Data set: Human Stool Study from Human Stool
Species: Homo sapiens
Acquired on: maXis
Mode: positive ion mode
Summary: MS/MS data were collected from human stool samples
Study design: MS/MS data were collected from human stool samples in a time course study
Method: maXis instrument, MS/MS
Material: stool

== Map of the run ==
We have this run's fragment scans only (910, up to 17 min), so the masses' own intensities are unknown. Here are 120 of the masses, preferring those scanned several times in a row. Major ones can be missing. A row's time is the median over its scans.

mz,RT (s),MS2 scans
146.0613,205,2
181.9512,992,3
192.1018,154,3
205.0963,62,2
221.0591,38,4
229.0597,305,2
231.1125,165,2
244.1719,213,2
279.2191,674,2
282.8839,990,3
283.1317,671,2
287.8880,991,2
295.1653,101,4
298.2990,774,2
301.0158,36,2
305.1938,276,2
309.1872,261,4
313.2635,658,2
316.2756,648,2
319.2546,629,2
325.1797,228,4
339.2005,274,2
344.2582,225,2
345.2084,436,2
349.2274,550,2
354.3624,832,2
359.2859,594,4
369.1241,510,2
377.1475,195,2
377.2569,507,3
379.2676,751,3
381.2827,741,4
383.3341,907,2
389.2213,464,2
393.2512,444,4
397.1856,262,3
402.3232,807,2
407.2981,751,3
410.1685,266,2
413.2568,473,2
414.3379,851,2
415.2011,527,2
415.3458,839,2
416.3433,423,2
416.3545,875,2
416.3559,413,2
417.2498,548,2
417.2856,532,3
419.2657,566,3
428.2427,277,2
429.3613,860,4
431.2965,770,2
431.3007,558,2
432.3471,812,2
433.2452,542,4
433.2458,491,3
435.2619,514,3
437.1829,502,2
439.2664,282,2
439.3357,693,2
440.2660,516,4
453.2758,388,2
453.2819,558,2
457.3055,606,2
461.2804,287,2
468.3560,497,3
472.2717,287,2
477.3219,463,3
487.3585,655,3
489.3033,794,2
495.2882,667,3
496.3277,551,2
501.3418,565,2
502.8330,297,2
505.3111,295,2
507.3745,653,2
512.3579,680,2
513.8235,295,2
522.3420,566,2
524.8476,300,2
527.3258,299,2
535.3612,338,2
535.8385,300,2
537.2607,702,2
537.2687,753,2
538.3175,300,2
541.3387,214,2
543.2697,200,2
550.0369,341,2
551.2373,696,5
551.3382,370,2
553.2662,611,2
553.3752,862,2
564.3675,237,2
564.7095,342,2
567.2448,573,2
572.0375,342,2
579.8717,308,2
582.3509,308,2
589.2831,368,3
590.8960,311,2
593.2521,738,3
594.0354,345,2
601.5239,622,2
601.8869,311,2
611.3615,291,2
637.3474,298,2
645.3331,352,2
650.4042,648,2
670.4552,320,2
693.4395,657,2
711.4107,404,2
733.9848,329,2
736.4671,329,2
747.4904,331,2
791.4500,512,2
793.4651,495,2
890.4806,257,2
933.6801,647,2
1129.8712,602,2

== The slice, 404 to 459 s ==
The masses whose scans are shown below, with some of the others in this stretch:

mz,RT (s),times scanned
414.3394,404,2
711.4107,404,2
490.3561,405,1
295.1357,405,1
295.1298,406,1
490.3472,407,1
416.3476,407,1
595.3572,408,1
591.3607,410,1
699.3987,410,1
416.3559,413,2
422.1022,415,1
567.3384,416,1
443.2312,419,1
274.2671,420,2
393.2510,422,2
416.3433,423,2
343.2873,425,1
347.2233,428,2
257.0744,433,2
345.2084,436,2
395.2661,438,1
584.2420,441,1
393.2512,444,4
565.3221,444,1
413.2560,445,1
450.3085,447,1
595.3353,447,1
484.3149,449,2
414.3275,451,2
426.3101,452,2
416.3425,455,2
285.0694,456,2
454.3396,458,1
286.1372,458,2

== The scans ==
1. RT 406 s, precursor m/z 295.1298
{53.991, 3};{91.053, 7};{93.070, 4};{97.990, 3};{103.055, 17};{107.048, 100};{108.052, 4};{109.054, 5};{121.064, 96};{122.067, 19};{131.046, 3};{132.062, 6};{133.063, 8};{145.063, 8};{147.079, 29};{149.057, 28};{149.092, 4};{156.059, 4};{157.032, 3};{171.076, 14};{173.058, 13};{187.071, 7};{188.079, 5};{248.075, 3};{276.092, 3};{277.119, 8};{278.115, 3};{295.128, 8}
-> Ion C19H19O3+, likely [M+H]+ of C19H18O3; structure open. Estimated probability 0.72.
Annotated peaks:
173.058 C11H9O2+
147.079 C10H11O+
145.063 C10H9O+
121.064 C8H9O+
107.048 C7H7O+
103.055 C8H7+
91.053 C7H7+

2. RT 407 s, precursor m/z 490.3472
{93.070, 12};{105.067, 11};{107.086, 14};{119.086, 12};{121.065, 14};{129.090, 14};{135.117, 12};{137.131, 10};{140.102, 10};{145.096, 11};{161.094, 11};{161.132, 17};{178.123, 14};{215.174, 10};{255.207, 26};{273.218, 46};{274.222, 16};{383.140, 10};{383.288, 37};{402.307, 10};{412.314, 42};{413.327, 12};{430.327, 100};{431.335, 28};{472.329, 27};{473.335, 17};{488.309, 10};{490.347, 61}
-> Composition C29H48NO5+; not identified further. This scan alone may not settle the call. Estimated probability 0.91.
Annotated peaks:
490.347 C29H48NO5+ (precursor)
430.327 C27H44NO3+ loss of C2H4O2
413.327 C24H45O5+ loss of C5H3N
178.123 C11H16NO+
161.132 C12H17+
137.131 C10H17+
135.117 C10H15+
129.090 C7H13O2+
121.065 C8H9O+
119.086 C9H11+
107.086 C8H11+
93.070 C7H9+

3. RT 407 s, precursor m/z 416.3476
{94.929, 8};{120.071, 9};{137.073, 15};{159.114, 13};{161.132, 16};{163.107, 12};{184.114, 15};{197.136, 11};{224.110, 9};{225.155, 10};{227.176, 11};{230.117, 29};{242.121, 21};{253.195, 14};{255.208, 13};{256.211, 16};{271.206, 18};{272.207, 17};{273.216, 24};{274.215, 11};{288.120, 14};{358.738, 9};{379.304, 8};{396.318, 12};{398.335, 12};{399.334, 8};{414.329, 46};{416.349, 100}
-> Ion formula probably C27H46NO2+. This scan alone may not settle the call. Some main peaks are unassigned, so the spectrum may be mixed.

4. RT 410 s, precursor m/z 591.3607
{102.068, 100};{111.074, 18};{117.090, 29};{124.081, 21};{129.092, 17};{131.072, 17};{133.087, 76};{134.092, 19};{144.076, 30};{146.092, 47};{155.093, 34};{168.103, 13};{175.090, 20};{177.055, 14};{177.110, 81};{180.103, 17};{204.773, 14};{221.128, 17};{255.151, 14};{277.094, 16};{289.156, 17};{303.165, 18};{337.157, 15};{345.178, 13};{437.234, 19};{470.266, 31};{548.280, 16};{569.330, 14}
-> Tentatively HO-PEG13-OH, OCCOCCOCCOCCOCCOCCOCCOCCOCCOCCOCCOCCOCCO or a related isomer (C26H54O14, [M+H]+). Estimated probability 0.58.
Candidates for C26H54O14 [M+H]+, with the chance of each:
0.47 HO-PEG13-OH, OCCOCCOCCOCCOCCOCCOCCOCCOCCOCCOCCOCCOCCO
0.53 not listed
Annotated peaks:
345.178 C13H29O10+
289.156 C21H21O+
277.094 C11H17O8+
177.110 C8H17O4+
177.055 C10H9O3+
133.087 C6H13O3+
131.072 C6H11O3+
129.092 C7H13O2+
117.090 C6H13O2+

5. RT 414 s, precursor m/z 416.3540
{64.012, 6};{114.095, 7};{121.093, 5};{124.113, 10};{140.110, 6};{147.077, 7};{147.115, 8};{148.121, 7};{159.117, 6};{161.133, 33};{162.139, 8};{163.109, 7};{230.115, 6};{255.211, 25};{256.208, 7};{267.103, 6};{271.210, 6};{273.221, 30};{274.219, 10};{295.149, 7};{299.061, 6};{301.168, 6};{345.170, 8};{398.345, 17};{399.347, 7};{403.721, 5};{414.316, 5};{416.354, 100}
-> [M+H]+ of C27H45NO2; best candidate, uncertain: Tomatidine, CC1CCC2(NC1)OC1CC3C4CCC5CC(O)CCC5(C)C4CCC3(C)C1C2C.

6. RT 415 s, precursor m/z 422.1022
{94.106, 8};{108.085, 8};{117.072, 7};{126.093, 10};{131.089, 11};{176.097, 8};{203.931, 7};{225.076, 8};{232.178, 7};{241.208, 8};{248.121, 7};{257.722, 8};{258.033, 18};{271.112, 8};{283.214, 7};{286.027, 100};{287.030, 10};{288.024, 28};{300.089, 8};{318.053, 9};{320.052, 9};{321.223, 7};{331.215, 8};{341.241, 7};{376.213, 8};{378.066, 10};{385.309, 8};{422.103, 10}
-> [M+H]+ of C20H20ClNO7, probably O-Des[2-aminoethyl]-O-carboxymethyl dehydroamlodipine, CCOC(=O)c1c(COCC(=O)O)nc(C)c(C(=O)OC)c1-c1ccccc1Cl. Estimated probability 0.90. Class: Benzene and substituted derivatives.
Candidates for C20H20ClNO7 [M+H]+, with the chance of each:
0.90 O-Des[2-aminoethyl]-O-carboxymethyl dehydroamlodipine, CCOC(=O)c1c(COCC(=O)O)nc(C)c(C(=O)OC)c1-c1ccccc1Cl
0.10 not listed
Annotated peaks:
422.103 C20H21ClNO7+ (precursor)
320.052 C12H15ClNO7+
318.053 C16H13ClNO4+
300.089 C16H14NO5+
286.027 C15H9ClNO3+
258.033 C14H9ClNO2+
225.076 C11H13O5+
126.093 C7H12NO+

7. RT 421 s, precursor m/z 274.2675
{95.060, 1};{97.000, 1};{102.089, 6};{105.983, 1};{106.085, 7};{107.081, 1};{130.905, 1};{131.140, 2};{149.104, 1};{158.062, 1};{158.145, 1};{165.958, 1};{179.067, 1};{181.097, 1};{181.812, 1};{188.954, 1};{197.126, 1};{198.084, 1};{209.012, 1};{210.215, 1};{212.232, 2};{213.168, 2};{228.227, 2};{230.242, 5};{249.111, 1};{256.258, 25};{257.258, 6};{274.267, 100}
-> Neutral losses: H2O to 256.258.

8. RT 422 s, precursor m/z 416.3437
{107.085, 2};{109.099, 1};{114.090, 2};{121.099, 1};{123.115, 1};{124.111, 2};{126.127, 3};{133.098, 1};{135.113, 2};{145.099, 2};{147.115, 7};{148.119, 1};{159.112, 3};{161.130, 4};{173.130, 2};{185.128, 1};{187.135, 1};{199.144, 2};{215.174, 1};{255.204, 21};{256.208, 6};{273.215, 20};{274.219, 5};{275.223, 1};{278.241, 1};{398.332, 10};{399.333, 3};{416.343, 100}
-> Neutral losses: H2O to 398.332. Fragments with one fitting formula: 126.127 C8H16N+.

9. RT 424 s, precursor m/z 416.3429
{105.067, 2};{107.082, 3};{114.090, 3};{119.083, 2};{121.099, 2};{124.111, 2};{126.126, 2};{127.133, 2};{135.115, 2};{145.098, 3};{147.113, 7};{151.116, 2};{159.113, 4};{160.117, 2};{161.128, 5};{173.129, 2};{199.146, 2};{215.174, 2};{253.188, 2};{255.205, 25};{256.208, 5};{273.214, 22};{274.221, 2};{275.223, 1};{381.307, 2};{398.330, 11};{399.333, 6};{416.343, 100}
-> Neutral losses: H2O to 398.330. Fragments with one fitting formula: 126.126 C8H16N+.

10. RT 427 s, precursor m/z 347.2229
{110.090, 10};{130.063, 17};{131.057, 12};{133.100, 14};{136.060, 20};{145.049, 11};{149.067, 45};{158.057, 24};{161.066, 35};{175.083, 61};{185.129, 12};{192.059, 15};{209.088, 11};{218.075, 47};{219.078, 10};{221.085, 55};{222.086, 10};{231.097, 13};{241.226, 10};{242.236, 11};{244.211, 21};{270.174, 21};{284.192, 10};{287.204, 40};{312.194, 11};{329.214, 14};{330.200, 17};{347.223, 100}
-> Neutral losses: H2O to 329.214, C2H4O2 to 287.204.

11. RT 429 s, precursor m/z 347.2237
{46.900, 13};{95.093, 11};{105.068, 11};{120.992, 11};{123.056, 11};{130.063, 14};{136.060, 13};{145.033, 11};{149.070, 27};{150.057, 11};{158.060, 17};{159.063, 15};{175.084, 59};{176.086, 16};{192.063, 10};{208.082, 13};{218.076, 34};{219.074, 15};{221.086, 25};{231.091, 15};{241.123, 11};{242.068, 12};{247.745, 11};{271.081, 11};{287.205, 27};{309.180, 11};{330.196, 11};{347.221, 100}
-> Neutral losses: NH3 to 330.196, C2H4O2 to 287.205.

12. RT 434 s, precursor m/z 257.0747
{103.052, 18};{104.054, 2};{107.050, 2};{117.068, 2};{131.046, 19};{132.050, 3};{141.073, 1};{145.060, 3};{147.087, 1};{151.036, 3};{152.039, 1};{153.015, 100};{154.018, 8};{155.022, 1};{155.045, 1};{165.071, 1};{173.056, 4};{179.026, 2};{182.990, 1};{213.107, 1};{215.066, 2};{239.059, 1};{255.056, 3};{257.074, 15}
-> Tentative formulas, best first: C8H14N2NaO6+ 0.09.

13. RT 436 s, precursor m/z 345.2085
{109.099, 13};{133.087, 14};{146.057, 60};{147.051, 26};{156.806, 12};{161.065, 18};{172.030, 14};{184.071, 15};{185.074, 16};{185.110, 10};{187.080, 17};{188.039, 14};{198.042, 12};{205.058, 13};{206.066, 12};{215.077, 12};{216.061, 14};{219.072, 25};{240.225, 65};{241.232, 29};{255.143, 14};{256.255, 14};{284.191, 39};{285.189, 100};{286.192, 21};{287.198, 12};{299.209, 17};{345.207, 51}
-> Neutral losses: C2H4O2 to 285.189.

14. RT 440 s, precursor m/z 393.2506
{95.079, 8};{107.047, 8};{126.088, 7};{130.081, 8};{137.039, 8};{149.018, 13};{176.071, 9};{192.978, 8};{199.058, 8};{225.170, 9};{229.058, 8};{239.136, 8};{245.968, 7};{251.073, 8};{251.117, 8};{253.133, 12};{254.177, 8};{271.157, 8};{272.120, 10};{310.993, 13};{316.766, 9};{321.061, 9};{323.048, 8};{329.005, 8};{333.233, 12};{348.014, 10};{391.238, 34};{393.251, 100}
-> Neutral losses: C2H4O2 to 333.233.

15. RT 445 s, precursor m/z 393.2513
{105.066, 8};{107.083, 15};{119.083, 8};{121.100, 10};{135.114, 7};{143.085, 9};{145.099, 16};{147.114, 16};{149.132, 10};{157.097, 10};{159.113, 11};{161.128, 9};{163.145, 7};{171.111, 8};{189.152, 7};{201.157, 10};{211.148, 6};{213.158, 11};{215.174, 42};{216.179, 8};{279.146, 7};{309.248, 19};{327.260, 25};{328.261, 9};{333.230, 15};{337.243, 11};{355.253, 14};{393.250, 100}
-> Neutral losses: C2H4O2 to 333.230.

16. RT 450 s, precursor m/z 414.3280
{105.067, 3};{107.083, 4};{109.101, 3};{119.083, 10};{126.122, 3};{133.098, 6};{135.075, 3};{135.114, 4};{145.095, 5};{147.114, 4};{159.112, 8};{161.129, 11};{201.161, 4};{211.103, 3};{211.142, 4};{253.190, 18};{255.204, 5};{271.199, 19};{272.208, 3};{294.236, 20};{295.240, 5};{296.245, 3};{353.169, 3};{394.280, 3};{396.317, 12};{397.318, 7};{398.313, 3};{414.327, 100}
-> Tentative formulas, best first: C22H44N3O4+ 0.16. Neutral losses: H2O to 396.317. Fragments with one fitting formula: 145.095 C6H13N2O2+.

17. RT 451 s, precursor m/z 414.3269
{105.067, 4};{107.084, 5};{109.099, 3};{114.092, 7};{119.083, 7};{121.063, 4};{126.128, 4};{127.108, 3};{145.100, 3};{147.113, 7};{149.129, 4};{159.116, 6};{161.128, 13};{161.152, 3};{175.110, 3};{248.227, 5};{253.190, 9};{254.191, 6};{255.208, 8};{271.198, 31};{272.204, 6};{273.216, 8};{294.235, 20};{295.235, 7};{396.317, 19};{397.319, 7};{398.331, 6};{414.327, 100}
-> Neutral losses: H2O to 396.317. Fragments with one fitting formula: 126.128 C8H16N+.

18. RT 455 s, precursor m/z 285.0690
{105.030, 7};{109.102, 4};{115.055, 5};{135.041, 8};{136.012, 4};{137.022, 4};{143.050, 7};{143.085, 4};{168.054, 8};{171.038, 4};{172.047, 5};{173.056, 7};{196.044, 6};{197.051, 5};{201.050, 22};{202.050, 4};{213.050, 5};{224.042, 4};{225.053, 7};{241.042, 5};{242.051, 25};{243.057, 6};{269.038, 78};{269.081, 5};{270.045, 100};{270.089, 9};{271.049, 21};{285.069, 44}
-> Tentative formulas, best first: C9H14N2NaO7+ 0.19.

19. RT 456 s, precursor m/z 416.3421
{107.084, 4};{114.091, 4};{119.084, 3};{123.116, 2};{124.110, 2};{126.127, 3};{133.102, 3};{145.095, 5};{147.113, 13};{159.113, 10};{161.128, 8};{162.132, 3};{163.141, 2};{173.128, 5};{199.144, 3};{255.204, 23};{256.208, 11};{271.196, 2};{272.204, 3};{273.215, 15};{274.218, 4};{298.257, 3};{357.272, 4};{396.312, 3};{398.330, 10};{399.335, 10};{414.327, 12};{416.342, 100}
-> Neutral losses: H2O to 398.330, C3H9N to 357.272. Fragments with one fitting formula: 126.127 C8H16N+.

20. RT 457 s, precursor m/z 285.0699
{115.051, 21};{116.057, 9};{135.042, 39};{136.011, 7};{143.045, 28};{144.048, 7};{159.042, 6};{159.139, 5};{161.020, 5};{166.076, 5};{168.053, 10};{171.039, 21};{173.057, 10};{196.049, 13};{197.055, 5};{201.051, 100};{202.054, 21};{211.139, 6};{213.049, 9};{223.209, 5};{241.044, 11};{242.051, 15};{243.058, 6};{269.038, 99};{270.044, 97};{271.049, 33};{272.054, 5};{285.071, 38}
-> Tentative formulas, best first: C9H14N2NaO7+ 0.14.

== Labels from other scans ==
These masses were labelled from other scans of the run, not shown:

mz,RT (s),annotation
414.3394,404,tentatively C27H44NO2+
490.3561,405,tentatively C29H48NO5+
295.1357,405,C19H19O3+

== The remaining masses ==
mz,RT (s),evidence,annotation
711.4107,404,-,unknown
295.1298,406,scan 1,probably C19H18O3 [M+H]+
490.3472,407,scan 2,probably C29H48NO5+
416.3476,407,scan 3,tentatively C27H46NO2+ (the spectrum may be mixed)
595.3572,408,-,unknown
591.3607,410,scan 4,"tentatively HO-PEG13-OH or an isomer, C26H54O14 [M+H]+, usually a lab contaminant"
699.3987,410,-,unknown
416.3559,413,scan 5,"tentatively Tomatidine, C27H45NO2 [M+H]+"
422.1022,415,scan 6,"likely O-Des[2-aminoethyl]-O-carboxymethyl dehydroamlodipine, C20H20ClNO7 [M+H]+"
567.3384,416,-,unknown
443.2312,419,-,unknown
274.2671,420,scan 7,unknown
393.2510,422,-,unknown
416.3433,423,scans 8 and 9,unknown
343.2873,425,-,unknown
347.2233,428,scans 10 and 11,unknown
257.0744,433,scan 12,unknown
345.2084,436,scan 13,unknown
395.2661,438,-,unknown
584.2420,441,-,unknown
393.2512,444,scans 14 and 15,unknown
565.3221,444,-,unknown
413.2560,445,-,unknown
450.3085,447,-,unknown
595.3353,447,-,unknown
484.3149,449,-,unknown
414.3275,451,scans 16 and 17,unknown
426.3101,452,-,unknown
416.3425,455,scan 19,unknown
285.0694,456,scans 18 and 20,unknown
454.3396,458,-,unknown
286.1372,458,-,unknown